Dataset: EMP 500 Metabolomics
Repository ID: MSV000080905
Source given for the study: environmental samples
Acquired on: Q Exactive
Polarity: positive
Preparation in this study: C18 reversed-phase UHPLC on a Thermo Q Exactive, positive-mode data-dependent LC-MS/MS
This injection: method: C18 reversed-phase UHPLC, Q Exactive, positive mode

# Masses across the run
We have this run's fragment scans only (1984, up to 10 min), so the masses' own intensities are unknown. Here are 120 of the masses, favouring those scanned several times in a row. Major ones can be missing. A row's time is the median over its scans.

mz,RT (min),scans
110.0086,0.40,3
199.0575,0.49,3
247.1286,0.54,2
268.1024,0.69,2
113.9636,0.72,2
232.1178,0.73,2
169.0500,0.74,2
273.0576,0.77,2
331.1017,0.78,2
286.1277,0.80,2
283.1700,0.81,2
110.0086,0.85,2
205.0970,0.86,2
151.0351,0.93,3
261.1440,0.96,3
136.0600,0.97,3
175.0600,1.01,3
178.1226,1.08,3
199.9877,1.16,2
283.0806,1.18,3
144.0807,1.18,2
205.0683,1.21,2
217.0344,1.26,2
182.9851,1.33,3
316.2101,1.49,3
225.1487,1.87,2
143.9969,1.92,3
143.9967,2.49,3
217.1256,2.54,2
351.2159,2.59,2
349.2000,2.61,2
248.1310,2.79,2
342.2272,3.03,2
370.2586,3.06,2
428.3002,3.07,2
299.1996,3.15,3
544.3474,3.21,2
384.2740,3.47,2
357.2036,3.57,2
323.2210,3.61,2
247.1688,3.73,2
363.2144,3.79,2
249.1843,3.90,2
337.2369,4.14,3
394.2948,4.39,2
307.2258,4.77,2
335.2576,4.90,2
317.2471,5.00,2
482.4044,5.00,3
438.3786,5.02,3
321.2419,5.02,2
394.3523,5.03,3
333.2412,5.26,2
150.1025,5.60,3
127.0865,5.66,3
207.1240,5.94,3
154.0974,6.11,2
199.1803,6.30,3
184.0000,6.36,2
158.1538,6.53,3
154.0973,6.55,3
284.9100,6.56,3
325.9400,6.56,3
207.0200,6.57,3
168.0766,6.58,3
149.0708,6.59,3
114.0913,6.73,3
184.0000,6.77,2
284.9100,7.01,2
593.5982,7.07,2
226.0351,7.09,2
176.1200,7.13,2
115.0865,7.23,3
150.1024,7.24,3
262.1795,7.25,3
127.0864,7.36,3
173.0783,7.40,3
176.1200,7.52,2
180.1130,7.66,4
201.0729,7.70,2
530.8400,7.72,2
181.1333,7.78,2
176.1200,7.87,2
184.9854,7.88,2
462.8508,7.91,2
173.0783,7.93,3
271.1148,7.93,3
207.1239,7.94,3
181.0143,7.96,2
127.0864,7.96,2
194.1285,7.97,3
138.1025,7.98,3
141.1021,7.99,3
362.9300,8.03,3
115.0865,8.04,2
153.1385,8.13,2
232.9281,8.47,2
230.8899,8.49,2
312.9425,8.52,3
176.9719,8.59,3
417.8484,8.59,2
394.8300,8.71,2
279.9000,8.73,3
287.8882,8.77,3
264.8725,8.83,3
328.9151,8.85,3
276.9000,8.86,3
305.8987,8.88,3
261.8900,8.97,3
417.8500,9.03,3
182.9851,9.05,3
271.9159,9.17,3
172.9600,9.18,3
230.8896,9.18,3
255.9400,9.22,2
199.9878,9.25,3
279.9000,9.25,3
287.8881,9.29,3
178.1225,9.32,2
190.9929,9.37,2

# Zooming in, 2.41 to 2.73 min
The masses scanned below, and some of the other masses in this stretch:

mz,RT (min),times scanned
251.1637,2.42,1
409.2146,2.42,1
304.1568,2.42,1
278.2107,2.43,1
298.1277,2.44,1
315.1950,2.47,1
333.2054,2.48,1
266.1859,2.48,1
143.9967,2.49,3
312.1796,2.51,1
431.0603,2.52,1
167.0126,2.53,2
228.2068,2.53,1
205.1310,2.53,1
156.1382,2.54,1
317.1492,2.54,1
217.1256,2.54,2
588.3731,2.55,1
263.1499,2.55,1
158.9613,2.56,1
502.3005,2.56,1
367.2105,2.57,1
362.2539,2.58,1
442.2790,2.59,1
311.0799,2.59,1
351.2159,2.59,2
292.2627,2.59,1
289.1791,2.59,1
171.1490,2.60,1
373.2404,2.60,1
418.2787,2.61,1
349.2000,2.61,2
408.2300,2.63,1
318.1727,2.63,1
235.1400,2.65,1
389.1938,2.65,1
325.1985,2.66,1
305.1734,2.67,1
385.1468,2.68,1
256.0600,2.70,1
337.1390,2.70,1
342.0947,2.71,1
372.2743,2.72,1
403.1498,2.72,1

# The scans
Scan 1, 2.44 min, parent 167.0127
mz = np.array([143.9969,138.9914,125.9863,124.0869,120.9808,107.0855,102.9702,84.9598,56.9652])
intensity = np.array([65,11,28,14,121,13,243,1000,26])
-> Likely inorganic or metal-containing ion.

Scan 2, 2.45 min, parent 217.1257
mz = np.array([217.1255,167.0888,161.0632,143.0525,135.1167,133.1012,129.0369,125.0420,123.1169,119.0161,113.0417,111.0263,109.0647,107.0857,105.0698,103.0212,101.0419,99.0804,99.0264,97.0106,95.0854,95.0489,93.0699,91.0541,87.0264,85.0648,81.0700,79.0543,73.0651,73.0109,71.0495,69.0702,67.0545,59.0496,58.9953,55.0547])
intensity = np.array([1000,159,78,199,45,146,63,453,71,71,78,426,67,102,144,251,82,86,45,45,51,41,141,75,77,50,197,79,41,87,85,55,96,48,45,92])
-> Best ion formula, uncertain: C11H21O2S+. This ion alone may not settle the call.
Fragment ions: 217.1255 = C11H21O2S+ precursor; 167.0888 = C10H15S+; 161.0632 = C7H13O2S+ loss of C4H8; 143.0525 = C7H11OS+ loss of C4H10O; 135.1167 = C10H15+; 133.1012 = C10H13+; 129.0369 = C6H9OS+ loss of C5H12O; 123.1169 = C9H15+ loss of C2H6O2S; 119.0161 = C4H7O2S+ loss of C7H14; 113.0417 = C6H9S+; 111.0263 = C6H7S+; 109.0647 = C7H9O+; 107.0857 = C8H11+; 105.0698 = C8H9+; 103.0212 = C4H7OS+; 101.0419 = C5H9S+; 99.0804 = C6H11O+; 99.0264 = C5H7S+; 97.0106 = C5H5S+; 95.0854 = C7H11+; 95.0489 = C6H7O+; 93.0699 = C7H9+; 91.0541 = C7H7+; 87.0264 = C4H7S+; 85.0648 = C5H9O+; 81.0700 = C6H9+; 79.0543 = C6H7+; 73.0651 = C4H9O+; 73.0109 = C3H5S+; 71.0495 = C4H7O+; 69.0702 = C5H9+; 67.0545 = C5H7+; 59.0496 = C3H7O+; 58.9953 = C2H3S+; 55.0547 = C4H7+

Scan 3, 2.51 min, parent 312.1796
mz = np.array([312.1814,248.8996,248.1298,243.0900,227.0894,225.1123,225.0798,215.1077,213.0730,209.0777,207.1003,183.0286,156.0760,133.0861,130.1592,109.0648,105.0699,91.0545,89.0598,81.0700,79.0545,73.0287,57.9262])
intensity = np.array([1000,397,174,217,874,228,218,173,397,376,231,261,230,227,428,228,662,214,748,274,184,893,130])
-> Composition C16H26NO5+; not identified further. A better scan would help confirm this.
Fragment ions: 312.1814 = C16H26NO5+ precursor; 225.1123 = C12H17O4+ loss of C4H9NO; 215.1077 = C14H15O2+; 183.0286 = C8H7O5+; 133.0861 = C6H13O3+; 109.0648 = C7H9O+; 105.0699 = C8H9+; 91.0545 = C7H7+; 89.0598 = C4H9O2+; 81.0700 = C6H9+; 79.0545 = C6H7+; 73.0287 = C3H5O2+

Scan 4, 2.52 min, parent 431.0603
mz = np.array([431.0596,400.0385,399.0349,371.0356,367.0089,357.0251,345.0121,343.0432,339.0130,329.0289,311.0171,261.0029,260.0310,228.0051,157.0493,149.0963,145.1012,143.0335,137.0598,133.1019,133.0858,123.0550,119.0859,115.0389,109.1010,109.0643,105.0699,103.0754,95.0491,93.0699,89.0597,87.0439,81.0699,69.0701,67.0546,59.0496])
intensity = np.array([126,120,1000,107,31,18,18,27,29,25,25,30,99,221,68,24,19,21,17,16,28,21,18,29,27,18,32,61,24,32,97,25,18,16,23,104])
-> Best ion formula, uncertain: C20H15O11+.
Fragment ions: 431.0596 = C20H15O11+ precursor; 399.0349 = C19H11O10+ loss of CH4O

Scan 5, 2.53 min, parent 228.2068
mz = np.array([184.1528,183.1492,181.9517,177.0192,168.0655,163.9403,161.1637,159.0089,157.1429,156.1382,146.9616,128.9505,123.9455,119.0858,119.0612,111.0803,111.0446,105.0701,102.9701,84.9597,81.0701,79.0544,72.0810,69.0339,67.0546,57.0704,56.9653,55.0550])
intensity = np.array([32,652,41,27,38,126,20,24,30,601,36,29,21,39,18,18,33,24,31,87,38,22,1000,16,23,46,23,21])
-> Best ion formula, uncertain: C12H26N3O+.
Fragment ions: 183.1492 = C10H19N2O+ loss of C2H7N; 156.1382 = C9H18NO+ loss of C3H8N2; 72.0810 = C4H10N+; 57.0704 = C4H9+

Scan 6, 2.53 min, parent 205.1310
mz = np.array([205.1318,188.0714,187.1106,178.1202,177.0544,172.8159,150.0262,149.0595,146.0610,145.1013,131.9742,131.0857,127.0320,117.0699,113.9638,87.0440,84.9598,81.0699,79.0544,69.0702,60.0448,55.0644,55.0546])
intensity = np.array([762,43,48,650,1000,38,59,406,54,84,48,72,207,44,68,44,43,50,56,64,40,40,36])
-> Best ion formula, uncertain: C10H18N2NaO+. A better scan would help confirm this.

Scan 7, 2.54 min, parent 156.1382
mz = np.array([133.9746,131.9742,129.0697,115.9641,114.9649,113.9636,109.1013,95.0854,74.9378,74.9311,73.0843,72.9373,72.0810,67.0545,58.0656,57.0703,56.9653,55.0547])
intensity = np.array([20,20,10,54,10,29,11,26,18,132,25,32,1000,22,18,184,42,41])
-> Composition C9H18NO+; not identified further.
Fragment ions: 72.0810 = C4H10N+ loss of C5H8O; 57.0703 = C4H9+ loss of C5H9NO; 55.0547 = C4H7+

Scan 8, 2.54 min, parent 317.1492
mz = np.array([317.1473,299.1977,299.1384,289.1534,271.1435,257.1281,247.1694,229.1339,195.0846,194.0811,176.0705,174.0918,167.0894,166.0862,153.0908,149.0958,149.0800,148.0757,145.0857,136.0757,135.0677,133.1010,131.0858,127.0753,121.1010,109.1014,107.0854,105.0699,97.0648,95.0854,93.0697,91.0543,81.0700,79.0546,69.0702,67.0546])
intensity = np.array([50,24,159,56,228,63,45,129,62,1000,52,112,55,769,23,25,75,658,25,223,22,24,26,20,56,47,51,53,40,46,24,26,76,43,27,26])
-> Composition C17H21N2O4+; not identified further.
Fragment ions: 317.1473 = C17H21N2O4+ precursor; 299.1384 = C17H19N2O3+ loss of H2O; 289.1534 = C16H21N2O3+ loss of CO; 271.1435 = C16H19N2O2+ loss of CH2O2; 257.1281 = C15H17N2O2+ loss of C2H4O2; 229.1339 = C14H17N2O+ loss of C3H4O3; 194.0811 = C10H12NO3+; 176.0705 = C10H10NO2+; 174.0918 = C11H12NO+; 166.0862 = C9H12NO2+; 148.0757 = C9H10NO+; 136.0757 = C8H10NO+; 121.1010 = C9H13+; 109.1014 = C8H13+; 107.0854 = C8H11+; 105.0699 = C8H9+; 97.0648 = C6H9O+; 95.0854 = C7H11+; 81.0700 = C6H9+; 79.0546 = C6H7+

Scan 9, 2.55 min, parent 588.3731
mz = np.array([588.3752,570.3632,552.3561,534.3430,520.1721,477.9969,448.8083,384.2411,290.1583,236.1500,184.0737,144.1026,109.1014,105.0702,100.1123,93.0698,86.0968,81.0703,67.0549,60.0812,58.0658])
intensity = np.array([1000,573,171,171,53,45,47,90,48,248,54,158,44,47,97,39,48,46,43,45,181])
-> C31H50N5O6+; most likely C31H49N5O6 as [M+H]+. No structure assigned. A better scan would help confirm this.
Fragment ions: 588.3752 = C31H50N5O6+ precursor; 570.3632 = C31H48N5O5+ loss of H2O; 552.3561 = C31H46N5O4+ loss of 2 H2O; 534.3430 = C31H44N5O3+ loss of 3 H2O; 144.1026 = C7H14NO2+; 109.1014 = C8H13+; 105.0702 = C8H9+; 100.1123 = C6H14N+; 93.0698 = C7H9+; 86.0968 = C5H12N+; 81.0703 = C6H9+; 67.0549 = C5H7+; 60.0812 = C3H10N+; 58.0658 = C3H8N+

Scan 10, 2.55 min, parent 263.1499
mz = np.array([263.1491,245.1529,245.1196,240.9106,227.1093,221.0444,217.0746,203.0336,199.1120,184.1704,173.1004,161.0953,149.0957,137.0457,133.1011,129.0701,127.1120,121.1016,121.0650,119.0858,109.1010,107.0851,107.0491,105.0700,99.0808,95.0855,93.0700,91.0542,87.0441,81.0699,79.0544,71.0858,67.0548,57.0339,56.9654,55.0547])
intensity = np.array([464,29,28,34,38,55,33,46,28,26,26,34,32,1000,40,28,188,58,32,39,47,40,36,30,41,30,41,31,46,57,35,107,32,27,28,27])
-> Best ion formula, uncertain: C12H23O6+. A better scan would help confirm this.

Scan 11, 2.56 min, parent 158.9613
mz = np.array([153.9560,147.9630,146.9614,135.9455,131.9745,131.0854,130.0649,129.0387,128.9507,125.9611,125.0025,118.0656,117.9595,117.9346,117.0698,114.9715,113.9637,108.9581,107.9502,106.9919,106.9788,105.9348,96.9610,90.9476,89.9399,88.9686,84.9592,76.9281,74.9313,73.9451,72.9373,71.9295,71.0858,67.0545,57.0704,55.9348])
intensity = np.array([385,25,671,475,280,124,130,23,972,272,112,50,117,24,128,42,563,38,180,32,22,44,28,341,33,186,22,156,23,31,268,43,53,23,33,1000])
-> Likely inorganic or metal-containing ion.

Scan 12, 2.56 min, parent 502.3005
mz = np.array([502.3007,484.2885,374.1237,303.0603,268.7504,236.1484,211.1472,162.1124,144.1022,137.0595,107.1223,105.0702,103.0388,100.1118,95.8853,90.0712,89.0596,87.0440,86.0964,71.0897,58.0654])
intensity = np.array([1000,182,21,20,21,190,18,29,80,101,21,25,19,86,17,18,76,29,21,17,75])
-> Best ion formula, uncertain: C25H44NO9+.
Fragment ions: 502.3007 = C25H44NO9+ precursor; 484.2885 = C25H42NO8+ loss of H2O; 236.1484 = C10H22NO5+; 211.1472 = C16H19+; 162.1124 = C7H16NO3+; 144.1022 = C7H14NO2+; 137.0595 = C8H9O2+; 105.0702 = C8H9+; 103.0388 = C4H7O3+; 100.1118 = C6H14N+; 89.0596 = C4H9O2+; 87.0440 = C4H7O2+; 86.0964 = C5H12N+; 58.0654 = C3H8N+

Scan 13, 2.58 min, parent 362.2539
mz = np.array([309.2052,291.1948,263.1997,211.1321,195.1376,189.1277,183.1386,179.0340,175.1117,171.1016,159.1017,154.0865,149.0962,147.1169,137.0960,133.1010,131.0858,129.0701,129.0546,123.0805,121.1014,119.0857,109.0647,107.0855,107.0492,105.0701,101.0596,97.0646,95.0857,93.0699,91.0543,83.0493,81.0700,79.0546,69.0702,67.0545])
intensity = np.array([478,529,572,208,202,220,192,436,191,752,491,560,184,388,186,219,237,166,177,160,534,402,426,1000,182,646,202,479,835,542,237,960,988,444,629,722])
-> Composition C18H36NO6+; not identified further.
Fragment ions: 309.2052 = C18H29O4+ loss of 2 H2O + NH3; 291.1948 = C18H27O3+; 263.1997 = C17H27O2+; 195.1376 = C12H19O2+; 189.1277 = C13H17O+; 183.1386 = C11H19O2+; 175.1117 = C12H15O+; 171.1016 = C9H15O3+; 159.1017 = C8H15O3+; 154.0865 = C8H12NO2+; 149.0962 = C10H13O+; 147.1169 = C11H15+; 137.0960 = C9H13O+; 133.1010 = C10H13+; 131.0858 = C10H11+; 129.0701 = C10H9+; 129.0546 = C6H9O3+; 123.0805 = C8H11O+; 121.1014 = C9H13+; 119.0857 = C9H11+; 109.0647 = C7H9O+; 107.0855 = C8H11+; 107.0492 = C7H7O+; 105.0701 = C8H9+; 101.0596 = C5H9O2+; 97.0646 = C6H9O+; 95.0857 = C7H11+; 93.0699 = C7H9+; 91.0543 = C7H7+; 83.0493 = C5H7O+; 81.0700 = C6H9+; 79.0546 = C6H7+; 69.0702 = C5H9+; 67.0545 = C5H7+

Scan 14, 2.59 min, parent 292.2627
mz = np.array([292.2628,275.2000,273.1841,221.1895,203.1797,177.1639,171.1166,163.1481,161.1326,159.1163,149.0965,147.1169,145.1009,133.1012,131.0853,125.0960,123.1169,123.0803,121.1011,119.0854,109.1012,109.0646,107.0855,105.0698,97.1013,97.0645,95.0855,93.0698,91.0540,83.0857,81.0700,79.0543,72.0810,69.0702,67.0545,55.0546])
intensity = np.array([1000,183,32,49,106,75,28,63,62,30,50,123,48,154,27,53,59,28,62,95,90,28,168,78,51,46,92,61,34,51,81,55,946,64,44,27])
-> Composition C19H34NO+; not identified further.
Fragment ions: 292.2628 = C19H34NO+ precursor; 221.1895 = C15H25O+ loss of C4H9N; 203.1797 = C15H23+ loss of C4H11NO; 177.1639 = C13H21+; 163.1481 = C12H19+; 161.1326 = C12H17+; 149.0965 = C10H13O+; 147.1169 = C11H15+; 145.1009 = C11H13+; 133.1012 = C10H13+; 125.0960 = C8H13O+; 123.1169 = C9H15+; 121.1011 = C9H13+; 119.0854 = C9H11+; 109.1012 = C8H13+; 107.0855 = C8H11+; 105.0698 = C8H9+; 97.1013 = C7H13+; 97.0645 = C6H9O+; 95.0855 = C7H11+; 93.0698 = C7H9+; 83.0857 = C6H11+; 81.0700 = C6H9+; 79.0543 = C6H7+; 72.0810 = C4H10N+; 69.0702 = C5H9+; 67.0545 = C5H7+

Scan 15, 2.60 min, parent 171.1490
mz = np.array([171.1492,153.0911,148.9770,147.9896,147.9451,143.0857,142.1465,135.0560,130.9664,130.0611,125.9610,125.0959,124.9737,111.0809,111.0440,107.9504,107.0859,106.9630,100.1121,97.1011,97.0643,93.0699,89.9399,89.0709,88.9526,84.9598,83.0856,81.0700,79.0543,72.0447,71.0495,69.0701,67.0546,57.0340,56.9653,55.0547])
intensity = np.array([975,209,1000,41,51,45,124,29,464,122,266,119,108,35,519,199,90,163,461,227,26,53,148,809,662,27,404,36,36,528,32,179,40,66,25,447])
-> C9H19N2O+; most likely C9H18N2O as [M+H]+. No structure assigned.

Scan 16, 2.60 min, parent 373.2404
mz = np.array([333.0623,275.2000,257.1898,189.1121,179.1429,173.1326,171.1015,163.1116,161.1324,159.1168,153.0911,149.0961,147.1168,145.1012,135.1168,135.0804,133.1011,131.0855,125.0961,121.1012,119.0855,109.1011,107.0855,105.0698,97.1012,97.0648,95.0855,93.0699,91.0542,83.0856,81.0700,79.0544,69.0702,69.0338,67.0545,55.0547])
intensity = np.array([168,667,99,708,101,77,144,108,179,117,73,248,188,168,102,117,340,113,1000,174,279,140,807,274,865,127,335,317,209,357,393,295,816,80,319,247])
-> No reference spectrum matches. Formula candidates: C20H37O4S+ 0.44. Small ions: 173.1326 C13H17+, 161.1324 C12H17+, 159.1168 C12H15+, 149.0961 C10H13O+, 147.1168 C11H15+, 145.1012 C11H13+, 135.1168 C10H15+, 135.0804 C9H11O+, 133.1011 C10H13+, 131.0855 C10H11+, 125.0961 C8H13O+, 121.1012 C9H13+, 119.0855 C9H11+, 109.1011 C8H13+, 107.0855 C8H11+, 105.0698 C8H9+, 97.1012 C7H13+, 97.0648 C6H9O+, 95.0855 C7H11+, 93.0699 C7H9+, 91.0542 C7H7+, 83.0856 C6H11+, 81.0700 C6H9+, 79.0544 C6H7+, 69.0702 C5H9+, 69.0338 C4H5O+, 67.0545 C5H7+, 55.0547 C4H7+.

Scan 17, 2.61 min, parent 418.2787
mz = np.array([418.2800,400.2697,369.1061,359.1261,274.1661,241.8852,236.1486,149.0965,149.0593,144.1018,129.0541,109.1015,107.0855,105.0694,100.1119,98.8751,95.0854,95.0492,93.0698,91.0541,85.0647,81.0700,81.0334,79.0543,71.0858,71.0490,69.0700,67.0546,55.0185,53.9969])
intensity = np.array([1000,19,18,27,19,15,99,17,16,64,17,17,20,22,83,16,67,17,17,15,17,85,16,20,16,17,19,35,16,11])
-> Best ion formula, uncertain: C21H40NO7+.
Fragment ions: 418.2800 = C21H40NO7+ precursor; 400.2697 = C21H38NO6+ loss of H2O; 274.1661 = C13H24NO5+; 236.1486 = C10H22NO5+; 149.0965 = C10H13O+; 149.0593 = C9H9O2+; 144.1018 = C7H14NO2+; 129.0541 = C6H9O3+; 109.1015 = C8H13+; 107.0855 = C8H11+; 105.0694 = C8H9+; 100.1119 = C6H14N+; 95.0854 = C7H11+; 95.0492 = C6H7O+; 93.0698 = C7H9+; 91.0541 = C7H7+; 85.0647 = C5H9O+; 81.0700 = C6H9+; 81.0334 = C5H5O+; 79.0543 = C6H7+; 71.0858 = C5H11+; 71.0490 = C4H7O+; 69.0700 = C5H9+; 67.0546 = C5H7+; 55.0185 = C3H3O+; 53.9969 = C2NO+

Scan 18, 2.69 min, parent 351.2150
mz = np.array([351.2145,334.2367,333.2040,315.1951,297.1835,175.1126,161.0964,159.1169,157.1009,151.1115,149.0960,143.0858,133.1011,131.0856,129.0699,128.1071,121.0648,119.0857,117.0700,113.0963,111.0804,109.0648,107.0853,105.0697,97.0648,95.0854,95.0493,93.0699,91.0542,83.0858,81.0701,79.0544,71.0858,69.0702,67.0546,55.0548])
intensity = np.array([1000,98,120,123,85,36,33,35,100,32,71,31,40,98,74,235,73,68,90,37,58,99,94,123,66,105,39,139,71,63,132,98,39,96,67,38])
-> Composition C20H31O5+; not identified further.
Fragment ions: 351.2145 = C20H31O5+ precursor; 315.1951 = C20H27O3+ loss of 2 H2O; 297.1835 = C20H25O2+ loss of 3 H2O; 175.1126 = C12H15O+; 161.0964 = C11H13O+; 159.1169 = C12H15+; 157.1009 = C12H13+; 151.1115 = C10H15O+; 149.0960 = C10H13O+; 143.0858 = C11H11+; 133.1011 = C10H13+; 131.0856 = C10H11+; 129.0699 = C10H9+; 121.0648 = C8H9O+; 119.0857 = C9H11+; 117.0700 = C9H9+; 113.0963 = C7H13O+; 111.0804 = C7H11O+; 109.0648 = C7H9O+; 107.0853 = C8H11+; 105.0697 = C8H9+; 97.0648 = C6H9O+; 95.0854 = C7H11+; 95.0493 = C6H7O+; 93.0699 = C7H9+; 91.0542 = C7H7+; 83.0858 = C6H11+; 81.0701 = C6H9+; 79.0544 = C6H7+; 71.0858 = C5H11+; 69.0702 = C5H9+; 67.0546 = C5H7+; 55.0548 = C4H7+

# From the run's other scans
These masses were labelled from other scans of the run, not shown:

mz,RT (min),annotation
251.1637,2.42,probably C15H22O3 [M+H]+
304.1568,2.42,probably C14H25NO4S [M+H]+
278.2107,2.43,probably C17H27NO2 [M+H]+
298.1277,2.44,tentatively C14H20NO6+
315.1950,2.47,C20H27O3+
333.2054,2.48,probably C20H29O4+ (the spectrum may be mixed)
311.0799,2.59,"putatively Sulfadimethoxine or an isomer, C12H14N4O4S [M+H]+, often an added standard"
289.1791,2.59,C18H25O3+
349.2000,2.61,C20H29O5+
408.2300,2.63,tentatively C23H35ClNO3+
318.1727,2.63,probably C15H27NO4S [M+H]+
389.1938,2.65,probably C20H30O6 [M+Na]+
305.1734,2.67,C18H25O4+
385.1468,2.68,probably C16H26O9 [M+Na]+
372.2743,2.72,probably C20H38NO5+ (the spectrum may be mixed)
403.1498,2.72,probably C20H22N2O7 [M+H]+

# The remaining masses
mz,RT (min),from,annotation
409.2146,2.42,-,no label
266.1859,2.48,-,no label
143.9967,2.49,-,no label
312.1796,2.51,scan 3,probably C16H26NO5+
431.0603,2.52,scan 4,tentatively C20H15O11+
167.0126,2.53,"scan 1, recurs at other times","probably an inorganic or metal-containing ion (perhaps background, or a peak's tail)"
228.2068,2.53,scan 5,tentatively C12H26N3O+
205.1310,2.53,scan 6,tentatively C10H18N2NaO+
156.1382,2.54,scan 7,C9H18NO+
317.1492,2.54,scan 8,C17H21N2O4+
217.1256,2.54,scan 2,tentatively C11H21O2S+
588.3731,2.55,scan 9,probably C31H49N5O6 [M+H]+
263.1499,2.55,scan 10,tentatively C12H23O6+
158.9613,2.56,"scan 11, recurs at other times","probably an inorganic or metal-containing ion (perhaps background, or a peak's tail)"
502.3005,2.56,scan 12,tentatively C25H44NO9+
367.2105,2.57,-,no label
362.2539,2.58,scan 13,C18H36NO6+
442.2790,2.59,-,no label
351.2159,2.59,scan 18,C20H31O5+
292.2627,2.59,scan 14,C19H34NO+
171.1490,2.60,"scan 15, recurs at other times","probably C9H18N2O [M+H]+ (perhaps background, or a peak's tail)"
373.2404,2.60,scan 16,no label
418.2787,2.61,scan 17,tentatively C21H40NO7+
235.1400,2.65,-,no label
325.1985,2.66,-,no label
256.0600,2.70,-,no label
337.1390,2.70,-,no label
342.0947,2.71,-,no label